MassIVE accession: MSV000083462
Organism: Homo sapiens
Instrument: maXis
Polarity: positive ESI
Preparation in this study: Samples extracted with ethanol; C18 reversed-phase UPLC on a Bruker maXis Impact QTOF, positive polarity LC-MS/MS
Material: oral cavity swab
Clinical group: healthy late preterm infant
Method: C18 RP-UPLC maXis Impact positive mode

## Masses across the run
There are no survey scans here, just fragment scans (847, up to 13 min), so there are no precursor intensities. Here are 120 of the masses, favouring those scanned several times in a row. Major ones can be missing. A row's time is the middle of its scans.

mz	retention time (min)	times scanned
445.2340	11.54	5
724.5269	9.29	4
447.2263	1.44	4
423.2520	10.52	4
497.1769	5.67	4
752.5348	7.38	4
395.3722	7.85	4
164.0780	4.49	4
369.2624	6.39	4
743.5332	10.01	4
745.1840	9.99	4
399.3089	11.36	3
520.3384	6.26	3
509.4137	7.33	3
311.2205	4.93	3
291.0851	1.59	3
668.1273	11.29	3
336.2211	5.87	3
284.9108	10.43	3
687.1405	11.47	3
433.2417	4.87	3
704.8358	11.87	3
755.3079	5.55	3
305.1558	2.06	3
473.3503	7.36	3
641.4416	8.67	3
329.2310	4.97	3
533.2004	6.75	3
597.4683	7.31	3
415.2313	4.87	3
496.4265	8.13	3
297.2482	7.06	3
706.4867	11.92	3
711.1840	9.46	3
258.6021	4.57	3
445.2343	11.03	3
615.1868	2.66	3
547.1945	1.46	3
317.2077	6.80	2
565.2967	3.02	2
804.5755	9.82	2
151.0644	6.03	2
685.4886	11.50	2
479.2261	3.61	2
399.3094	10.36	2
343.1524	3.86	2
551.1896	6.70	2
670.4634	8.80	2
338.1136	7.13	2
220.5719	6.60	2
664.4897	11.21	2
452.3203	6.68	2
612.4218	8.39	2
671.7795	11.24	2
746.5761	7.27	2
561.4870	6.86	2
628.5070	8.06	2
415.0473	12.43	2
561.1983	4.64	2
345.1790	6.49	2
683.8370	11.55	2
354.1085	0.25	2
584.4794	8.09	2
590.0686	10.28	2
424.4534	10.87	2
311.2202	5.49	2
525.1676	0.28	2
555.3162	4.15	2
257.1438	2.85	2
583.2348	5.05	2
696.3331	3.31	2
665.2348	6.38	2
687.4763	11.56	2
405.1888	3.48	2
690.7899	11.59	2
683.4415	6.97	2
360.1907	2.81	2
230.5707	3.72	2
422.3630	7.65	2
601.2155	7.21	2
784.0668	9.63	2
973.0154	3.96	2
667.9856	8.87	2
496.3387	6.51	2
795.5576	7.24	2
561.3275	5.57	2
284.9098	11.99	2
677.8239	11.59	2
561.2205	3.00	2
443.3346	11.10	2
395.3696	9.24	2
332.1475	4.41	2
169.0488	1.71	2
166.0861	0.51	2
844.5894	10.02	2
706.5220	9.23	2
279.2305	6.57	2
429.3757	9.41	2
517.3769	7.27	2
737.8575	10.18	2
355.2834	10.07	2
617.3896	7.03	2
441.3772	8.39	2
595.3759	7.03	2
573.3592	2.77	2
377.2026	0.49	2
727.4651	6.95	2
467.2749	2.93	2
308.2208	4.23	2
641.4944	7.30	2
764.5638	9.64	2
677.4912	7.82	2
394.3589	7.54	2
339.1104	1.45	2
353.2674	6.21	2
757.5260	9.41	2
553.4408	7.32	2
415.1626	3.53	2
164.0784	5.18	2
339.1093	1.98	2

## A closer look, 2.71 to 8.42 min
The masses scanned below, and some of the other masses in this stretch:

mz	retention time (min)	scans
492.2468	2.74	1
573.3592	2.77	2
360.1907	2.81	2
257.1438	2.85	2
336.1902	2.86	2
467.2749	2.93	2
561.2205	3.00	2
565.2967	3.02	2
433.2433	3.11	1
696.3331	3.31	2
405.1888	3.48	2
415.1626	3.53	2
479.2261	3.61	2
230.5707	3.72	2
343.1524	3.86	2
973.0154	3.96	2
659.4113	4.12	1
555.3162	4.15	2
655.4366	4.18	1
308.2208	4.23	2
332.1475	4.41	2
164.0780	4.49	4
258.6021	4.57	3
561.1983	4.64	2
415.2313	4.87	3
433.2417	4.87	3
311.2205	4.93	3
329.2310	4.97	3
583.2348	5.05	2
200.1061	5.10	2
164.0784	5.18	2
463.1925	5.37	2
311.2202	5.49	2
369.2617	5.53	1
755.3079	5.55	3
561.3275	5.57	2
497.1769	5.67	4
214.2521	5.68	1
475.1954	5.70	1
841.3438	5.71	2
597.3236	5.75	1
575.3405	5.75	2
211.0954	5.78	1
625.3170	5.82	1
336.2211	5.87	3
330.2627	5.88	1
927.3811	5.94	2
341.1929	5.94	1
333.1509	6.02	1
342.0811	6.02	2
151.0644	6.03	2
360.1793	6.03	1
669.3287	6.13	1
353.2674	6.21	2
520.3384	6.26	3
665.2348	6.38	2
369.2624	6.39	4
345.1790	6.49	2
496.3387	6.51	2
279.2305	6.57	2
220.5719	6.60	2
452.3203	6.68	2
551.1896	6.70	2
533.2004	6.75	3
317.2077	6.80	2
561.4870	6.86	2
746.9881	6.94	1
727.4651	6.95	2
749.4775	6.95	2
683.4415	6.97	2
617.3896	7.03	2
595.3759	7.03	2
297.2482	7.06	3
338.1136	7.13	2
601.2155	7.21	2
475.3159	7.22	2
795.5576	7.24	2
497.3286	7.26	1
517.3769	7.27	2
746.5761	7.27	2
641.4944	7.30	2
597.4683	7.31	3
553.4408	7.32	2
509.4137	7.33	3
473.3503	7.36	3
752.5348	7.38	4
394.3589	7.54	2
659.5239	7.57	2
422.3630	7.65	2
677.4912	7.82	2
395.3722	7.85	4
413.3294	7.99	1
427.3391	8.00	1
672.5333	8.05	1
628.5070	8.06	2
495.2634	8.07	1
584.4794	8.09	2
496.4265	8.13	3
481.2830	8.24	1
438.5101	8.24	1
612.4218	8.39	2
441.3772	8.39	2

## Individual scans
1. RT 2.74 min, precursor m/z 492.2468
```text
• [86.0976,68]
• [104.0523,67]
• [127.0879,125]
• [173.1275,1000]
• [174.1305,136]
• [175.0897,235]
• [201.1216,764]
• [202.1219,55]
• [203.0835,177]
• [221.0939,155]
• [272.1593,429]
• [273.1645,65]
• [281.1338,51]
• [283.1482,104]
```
C20H38N5O7S+; most likely C20H37N5O7S as [M+H]+. No structure assigned. (p = 0.99) Class: Carboxylic acids and derivatives.

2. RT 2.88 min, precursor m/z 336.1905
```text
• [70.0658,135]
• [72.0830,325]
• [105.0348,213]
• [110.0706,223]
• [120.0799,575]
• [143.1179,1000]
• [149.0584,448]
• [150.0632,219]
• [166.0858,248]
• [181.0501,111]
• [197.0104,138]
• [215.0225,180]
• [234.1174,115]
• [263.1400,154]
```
C17H26N3O4+; most likely C17H25N3O4 as [M+H]+. No structure assigned. (p = 0.90).
Possible structures for C17H25N3O4 [M+H]+ (probability):
- 21% Val-Ala-Phe, CC(NC(=O)C(N)C(C)C)C(=O)NC(Cc1ccccc1)C(=O)O
- 20% Gly-Leu-Phe, CC(C)CC(NC(=O)CN)C(=O)NC(Cc1ccccc1)C(=O)O
- 9% Ala-Val-Phe, CC(N)C(=O)NC(C(=O)NC(Cc1ccccc1)C(=O)O)C(C)C
- 50% other

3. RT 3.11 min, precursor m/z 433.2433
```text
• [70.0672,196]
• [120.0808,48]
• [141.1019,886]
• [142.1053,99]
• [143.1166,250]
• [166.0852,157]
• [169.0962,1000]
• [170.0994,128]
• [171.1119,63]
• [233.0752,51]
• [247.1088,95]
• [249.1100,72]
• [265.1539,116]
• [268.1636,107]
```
C22H33N4O5+; most likely C22H32N4O5 as [M+H]+. No structure assigned. (p = 0.97). Class: Polypeptides.
Possible structures for C22H32N4O5 [M+H]+ (probability):
- 22% CC(NC(=O)C1CCCN1)C(=O)NC(C(=O)NC(Cc1ccccc1)C(=O)O)C(C)C (in silico)
- 78% other

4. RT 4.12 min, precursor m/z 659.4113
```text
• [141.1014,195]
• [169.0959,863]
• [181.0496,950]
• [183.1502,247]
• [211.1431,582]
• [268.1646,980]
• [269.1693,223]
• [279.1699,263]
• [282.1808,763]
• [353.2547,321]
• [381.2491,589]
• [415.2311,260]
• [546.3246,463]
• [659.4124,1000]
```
C34H55N6O7+; most likely C34H54N6O7 as [M+H]+. No structure assigned. (p = 0.97) Class: Polypeptides.

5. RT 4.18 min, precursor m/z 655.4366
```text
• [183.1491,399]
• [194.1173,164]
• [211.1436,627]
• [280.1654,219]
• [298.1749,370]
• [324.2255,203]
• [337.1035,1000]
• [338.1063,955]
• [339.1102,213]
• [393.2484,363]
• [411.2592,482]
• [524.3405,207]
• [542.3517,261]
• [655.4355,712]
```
C32H59N6O8+; most likely C32H58N6O8 as [M+H]+. No structure assigned. (p = 0.98)

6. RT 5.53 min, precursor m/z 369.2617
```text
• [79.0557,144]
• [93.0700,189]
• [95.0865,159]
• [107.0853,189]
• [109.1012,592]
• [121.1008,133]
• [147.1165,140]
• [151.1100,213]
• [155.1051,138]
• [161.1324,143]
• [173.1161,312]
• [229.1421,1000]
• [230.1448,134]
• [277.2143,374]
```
C21H37O5+; most likely C21H36O5 as [M+H]+. No structure assigned. (p = 0.76)

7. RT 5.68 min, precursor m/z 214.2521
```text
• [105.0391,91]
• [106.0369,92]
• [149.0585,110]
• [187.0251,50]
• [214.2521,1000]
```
Composition C14H32N+; not identified further.

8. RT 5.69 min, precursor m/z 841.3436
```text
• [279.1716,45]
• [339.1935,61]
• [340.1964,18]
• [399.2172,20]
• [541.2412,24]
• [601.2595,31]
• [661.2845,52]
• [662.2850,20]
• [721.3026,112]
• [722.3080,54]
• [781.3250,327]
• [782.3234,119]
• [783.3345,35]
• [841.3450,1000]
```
Losses from the precursor: C2H4O2 to 781.3250, C6H12O6 to 661.2845.

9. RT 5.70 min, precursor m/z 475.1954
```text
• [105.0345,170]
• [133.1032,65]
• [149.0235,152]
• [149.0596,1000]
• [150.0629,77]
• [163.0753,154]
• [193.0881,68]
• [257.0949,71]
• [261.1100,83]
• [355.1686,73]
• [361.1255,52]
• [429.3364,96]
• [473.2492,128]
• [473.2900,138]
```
C25H31O9+; most likely C25H30O9 as [M+H]+. No structure assigned. (p = 0.86) Class: Benzene and substituted derivatives. This ion alone may not settle the call.

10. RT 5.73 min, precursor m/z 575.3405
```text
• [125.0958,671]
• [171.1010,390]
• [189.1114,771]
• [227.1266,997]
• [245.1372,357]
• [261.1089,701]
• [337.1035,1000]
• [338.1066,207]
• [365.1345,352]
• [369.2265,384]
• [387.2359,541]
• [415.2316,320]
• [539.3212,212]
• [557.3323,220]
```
Ion formula probably C29H51O11+. (p = 0.69)

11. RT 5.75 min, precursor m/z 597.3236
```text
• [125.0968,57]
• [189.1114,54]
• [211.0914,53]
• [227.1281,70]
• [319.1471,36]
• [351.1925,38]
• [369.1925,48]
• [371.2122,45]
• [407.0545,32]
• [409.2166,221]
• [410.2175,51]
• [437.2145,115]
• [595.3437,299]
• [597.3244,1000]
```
Composition C29H50NaO11+; not identified further. (p = 0.96) Class: Glycerolipids. This scan alone may not settle the call.

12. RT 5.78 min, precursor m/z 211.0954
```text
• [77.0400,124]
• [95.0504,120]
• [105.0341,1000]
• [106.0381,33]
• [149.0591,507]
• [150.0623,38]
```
Likely 2-(2-Hydroxyethoxy)ethyl benzoate, O=C(OCCOCCO)c1ccccc1 (C11H14O4, [M+H]+). (p = 0.75). Class: Benzene and substituted derivatives.
Possible structures for C11H14O4 [M+H]+ (probability):
- 75% 2-(2-Hydroxyethoxy)ethyl benzoate, O=C(OCCOCCO)c1ccccc1
- 25% other

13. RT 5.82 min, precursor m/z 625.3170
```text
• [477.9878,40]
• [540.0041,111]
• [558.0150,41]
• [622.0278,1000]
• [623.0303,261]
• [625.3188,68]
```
Ion formula probably C30H50NaO12+. This scan alone may not settle the call. Much of the strong signal is not assigned to this ion.

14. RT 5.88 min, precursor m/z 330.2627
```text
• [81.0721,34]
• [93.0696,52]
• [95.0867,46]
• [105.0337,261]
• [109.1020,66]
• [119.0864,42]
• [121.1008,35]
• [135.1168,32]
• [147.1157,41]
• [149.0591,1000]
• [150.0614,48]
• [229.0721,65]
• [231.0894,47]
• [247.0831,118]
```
C18H36NO4+; most likely C18H32O4 as [M+NH4]+. No structure assigned. (p = 0.72)

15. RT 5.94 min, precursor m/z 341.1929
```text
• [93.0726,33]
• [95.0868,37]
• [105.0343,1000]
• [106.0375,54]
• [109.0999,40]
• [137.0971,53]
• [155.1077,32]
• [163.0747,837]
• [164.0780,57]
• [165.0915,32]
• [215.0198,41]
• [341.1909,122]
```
Formula candidates: C16H30NaO6+ 0.12. Small ions: 137.0971 C9H13O+.

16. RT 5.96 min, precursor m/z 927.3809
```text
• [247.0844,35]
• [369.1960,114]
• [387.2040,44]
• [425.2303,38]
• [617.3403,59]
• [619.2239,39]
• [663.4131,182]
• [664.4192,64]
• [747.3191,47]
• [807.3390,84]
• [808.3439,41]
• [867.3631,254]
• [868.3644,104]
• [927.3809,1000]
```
Losses from the precursor: C2H4O2 to 867.3631, C6H12O6 to 747.3191.

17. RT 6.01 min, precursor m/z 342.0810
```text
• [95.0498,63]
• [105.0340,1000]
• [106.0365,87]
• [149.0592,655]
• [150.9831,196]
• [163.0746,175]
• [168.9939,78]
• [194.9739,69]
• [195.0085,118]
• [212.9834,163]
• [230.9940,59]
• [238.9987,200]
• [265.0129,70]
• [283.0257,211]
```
Probably not a sample metabolite as such: calcium adduct ion, CaC17H19N2OCl+. (p = 0.55)

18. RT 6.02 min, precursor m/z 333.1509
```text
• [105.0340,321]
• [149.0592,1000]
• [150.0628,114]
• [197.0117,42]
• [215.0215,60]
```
[M+NH4]+ of C18H18O5; best candidate, uncertain: Diethylene glycol dibenzoate, O=C(OCCOCCOC(=O)c1ccccc1)c1ccccc1. The selected precursor is its M+1 isotope peak. (p = 0.69)

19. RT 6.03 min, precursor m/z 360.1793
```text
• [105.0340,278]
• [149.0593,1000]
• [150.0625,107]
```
Ion formula probably C20H26NO5+. (p = 0.53)

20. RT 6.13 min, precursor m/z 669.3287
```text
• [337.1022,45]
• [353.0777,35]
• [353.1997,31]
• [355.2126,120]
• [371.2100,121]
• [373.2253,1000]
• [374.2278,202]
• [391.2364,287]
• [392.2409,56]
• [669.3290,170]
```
Formula candidates: C41H46N2NaO5+ 0.24.

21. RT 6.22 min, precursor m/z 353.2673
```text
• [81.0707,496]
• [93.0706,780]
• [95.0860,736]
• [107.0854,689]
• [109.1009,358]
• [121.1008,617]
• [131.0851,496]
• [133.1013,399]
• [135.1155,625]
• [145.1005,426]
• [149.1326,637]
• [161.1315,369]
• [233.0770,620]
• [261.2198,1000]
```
Tentatively the lipid MG 18:3 (C21H36O4, [M+H]+). (p = 0.55)

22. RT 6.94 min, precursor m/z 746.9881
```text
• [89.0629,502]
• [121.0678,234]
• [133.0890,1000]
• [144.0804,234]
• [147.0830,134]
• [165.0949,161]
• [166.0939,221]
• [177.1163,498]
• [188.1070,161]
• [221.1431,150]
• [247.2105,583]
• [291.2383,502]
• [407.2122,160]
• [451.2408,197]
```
Small ions: 144.0804 C10H10N+.

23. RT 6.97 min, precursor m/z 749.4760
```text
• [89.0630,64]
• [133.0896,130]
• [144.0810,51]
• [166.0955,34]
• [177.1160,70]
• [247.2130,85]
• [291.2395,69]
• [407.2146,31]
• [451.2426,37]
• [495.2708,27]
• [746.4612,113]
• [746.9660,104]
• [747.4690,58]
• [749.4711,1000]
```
Small ions: 144.0810 C10H10N+.

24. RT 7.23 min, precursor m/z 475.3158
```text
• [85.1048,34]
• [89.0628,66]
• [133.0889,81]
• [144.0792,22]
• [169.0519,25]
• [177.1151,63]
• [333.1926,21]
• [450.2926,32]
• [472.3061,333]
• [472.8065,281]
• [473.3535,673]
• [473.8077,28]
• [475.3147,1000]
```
Ion formula probably C27H43N2O5+. This spectrum alone may not be enough to confirm it. Much of the strong signal is not assigned to this ion.

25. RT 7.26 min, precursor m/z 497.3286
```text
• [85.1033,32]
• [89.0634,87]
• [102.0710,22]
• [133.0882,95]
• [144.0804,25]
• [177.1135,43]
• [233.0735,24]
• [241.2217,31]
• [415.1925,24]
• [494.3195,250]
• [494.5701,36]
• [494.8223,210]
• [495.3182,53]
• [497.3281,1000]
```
Small ions: 144.0804 C10H10N+.

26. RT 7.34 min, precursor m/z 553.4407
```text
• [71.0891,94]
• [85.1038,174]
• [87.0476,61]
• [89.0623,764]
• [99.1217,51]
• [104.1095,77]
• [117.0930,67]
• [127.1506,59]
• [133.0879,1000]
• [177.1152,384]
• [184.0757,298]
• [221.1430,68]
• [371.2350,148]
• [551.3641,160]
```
Ion formula probably C28H61N2O8+. This ion alone may not settle the call. (p = 0.88)

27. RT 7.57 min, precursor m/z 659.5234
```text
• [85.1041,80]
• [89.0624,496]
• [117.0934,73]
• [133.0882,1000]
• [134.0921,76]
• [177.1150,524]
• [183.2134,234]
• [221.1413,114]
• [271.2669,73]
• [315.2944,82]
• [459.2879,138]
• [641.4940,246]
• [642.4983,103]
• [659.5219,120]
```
Ion formula probably C39H72NaO6+. This spectrum alone may not be enough to confirm it. Much of the strong signal is not assigned to this ion.

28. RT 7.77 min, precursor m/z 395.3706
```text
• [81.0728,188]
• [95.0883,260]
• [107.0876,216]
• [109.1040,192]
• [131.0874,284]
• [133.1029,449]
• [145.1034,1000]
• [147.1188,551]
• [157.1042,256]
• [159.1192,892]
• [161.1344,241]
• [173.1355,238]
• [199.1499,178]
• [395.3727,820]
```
No annotation.

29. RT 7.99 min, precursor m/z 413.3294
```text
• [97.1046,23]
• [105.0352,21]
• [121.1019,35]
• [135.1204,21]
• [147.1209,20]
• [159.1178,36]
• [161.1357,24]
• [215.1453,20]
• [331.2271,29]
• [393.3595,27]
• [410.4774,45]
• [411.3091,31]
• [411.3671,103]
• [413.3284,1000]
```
Small ions: 159.1178 C12H15+, 121.1019 C9H13+.

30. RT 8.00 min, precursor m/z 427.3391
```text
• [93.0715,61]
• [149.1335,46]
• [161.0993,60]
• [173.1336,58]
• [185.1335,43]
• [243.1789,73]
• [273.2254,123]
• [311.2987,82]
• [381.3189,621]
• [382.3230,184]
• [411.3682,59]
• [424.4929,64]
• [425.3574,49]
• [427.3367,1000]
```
Small ions: 173.1336 C13H17+, 149.1335 C11H17+.

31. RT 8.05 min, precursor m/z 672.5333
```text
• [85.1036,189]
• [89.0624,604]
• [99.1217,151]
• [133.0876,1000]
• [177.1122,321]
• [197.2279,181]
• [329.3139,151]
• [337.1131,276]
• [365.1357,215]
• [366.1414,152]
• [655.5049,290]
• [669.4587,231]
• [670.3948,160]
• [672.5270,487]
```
Ion formula probably C38H74NO8+. This scan alone may not settle the call.

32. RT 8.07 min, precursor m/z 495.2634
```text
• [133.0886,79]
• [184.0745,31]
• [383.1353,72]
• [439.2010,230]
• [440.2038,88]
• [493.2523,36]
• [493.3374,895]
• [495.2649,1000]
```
Composition C30H40O4P+; not identified further. This scan alone may not settle the call.

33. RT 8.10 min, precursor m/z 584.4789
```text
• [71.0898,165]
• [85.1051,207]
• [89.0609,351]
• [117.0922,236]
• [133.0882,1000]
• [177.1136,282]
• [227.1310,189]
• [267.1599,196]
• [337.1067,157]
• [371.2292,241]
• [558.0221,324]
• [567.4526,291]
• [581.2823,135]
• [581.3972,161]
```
Losses from the precursor: NH3 to 567.4526. Small ions: 117.0922 C6H13O2+, 89.0609 C4H9O2+. Commonly read as 89.0609 (polyethylene glycol unit), though other structures fit.

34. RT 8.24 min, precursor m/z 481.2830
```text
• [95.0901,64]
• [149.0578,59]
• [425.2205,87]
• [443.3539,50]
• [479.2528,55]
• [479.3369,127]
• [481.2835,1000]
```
Ion formula probably C32H37N2O2+. This scan alone may not settle the call.

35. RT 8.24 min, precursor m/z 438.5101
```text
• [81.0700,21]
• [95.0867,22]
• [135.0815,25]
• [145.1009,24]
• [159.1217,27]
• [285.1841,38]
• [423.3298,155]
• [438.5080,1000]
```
Small ions: 145.1009 C11H13+, 135.0815 C9H11O+, 95.0867 C7H11+, 81.0700 C6H9+.

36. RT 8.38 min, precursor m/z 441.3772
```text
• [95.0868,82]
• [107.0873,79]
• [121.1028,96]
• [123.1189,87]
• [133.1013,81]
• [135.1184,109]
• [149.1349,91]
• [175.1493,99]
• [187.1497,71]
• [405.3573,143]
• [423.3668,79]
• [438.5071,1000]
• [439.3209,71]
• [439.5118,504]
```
Losses from the precursor: 2 H2O to 405.3573. Small ions: 133.1013 C10H13+, 95.0868 C7H11+.

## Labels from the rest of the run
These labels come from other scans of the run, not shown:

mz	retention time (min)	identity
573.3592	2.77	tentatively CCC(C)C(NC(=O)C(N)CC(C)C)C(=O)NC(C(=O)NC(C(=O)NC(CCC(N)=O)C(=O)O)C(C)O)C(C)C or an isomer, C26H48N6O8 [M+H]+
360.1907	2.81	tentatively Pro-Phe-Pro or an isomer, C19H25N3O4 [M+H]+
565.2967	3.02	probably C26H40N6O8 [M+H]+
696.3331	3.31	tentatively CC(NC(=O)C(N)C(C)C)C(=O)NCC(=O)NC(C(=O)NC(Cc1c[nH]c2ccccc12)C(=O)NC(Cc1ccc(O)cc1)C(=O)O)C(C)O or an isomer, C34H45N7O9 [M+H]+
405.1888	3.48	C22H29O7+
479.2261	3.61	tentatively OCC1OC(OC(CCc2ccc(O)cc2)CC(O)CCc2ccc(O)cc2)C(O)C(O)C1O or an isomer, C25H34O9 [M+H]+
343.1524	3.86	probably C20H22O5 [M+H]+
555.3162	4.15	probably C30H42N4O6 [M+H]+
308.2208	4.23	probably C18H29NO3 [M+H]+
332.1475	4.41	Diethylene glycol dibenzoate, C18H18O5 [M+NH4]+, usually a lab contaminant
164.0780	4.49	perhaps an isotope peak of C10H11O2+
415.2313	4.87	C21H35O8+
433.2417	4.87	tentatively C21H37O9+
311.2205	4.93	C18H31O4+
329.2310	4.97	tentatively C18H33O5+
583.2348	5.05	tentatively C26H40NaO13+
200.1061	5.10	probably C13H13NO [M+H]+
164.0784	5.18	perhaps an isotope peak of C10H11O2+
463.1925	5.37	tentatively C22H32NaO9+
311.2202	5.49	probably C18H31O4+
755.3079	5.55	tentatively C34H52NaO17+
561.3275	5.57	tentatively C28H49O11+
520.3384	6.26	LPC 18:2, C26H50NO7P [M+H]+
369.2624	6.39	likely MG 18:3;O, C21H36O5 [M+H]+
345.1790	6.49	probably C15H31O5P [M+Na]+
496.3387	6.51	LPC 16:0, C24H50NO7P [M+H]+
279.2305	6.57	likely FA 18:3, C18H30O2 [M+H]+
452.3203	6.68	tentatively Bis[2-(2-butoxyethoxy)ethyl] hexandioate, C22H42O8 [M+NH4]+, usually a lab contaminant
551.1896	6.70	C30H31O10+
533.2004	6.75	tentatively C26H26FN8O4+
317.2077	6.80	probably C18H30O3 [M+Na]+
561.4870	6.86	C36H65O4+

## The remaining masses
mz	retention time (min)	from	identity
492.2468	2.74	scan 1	probably C20H37N5O7S [M+H]+
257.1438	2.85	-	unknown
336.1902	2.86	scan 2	probably C17H25N3O4 [M+H]+
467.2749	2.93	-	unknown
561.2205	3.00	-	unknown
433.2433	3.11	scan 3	probably C22H32N4O5 [M+H]+
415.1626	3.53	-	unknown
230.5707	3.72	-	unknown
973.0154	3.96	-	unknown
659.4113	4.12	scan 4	probably C34H54N6O7 [M+H]+
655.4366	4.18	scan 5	probably C32H58N6O8 [M+H]+
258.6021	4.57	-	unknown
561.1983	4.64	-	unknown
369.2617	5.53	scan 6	probably C21H36O5 [M+H]+
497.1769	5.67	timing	probably [M+Na]+ of the molecule that gives 475.1954 (C25H30O9)
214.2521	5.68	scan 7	probably C14H32N+
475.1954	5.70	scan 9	probably C25H30O9 [M+H]+
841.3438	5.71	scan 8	unknown
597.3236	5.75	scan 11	probably C29H50NaO11+
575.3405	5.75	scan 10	tentatively C29H51O11+
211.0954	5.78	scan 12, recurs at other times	likely 2-(2-Hydroxyethoxy)ethyl benzoate, C11H14O4 [M+H]+, usually a lab contaminant (perhaps background, or a peak's tail)
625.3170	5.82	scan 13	tentatively C30H50NaO12+ (the spectrum may be mixed)
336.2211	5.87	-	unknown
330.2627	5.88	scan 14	probably C18H32O4 [M+NH4]+
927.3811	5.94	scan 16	unknown
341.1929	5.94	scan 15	unknown
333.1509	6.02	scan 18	perhaps an isotope peak of C18H22NO5+
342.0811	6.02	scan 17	probably a calcium adduct ion
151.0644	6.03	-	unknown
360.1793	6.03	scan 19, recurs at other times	tentatively C20H26NO5+ (perhaps background, or a peak's tail)
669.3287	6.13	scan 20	unknown
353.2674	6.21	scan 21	tentatively MG 18:3, C21H36O4 [M+H]+
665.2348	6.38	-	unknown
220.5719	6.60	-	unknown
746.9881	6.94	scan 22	unknown
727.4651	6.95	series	likely a PEG-type polymer or detergent, one of a series 44.026 Da apart in neutral mass
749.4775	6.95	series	likely a PEG-type polymer or detergent, one of a series 44.026 Da apart in neutral mass
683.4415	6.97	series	likely a PEG-type polymer or detergent, one of a series 44.026 Da apart in neutral mass
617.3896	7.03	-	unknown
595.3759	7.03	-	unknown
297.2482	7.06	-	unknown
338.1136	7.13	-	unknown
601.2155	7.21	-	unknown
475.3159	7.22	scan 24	tentatively C27H43N2O5+ (the spectrum may be mixed)
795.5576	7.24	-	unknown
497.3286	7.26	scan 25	unknown
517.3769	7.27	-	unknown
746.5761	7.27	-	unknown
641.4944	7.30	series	likely a PEG-type polymer or detergent, one of a series 44.026 Da apart in neutral mass
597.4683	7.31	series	likely a PEG-type polymer or detergent, one of a series 44.026 Da apart in neutral mass
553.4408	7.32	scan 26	tentatively C28H61N2O8+
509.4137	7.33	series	likely a PEG-type polymer or detergent, one of a series 44.026 Da apart in neutral mass
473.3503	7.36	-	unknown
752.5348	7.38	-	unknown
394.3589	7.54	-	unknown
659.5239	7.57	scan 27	tentatively C39H72NaO6+ (the spectrum may be mixed)
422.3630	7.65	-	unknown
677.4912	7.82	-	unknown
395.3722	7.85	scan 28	unknown
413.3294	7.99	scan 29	unknown
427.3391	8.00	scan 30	unknown
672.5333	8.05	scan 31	tentatively C38H74NO8+, in a PEG-type series, so probably a contaminant
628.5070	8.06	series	likely a PEG-type polymer or detergent, one of a series 44.026 Da apart in neutral mass
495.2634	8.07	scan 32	probably C30H40O4P+
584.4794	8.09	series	likely a PEG-type polymer or detergent, one of a series 44.026 Da apart in neutral mass
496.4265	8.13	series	likely a PEG-type polymer or detergent, one of a series 44.026 Da apart in neutral mass
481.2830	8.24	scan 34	tentatively C32H37N2O2+
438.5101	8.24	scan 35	unknown
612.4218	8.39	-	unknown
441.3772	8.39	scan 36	unknown

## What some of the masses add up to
- At 5.70 min, 2 masses probably come from one molecule, C25H30O9: 475.1954 [M+H]+ and 497.1769 [M+Na]+.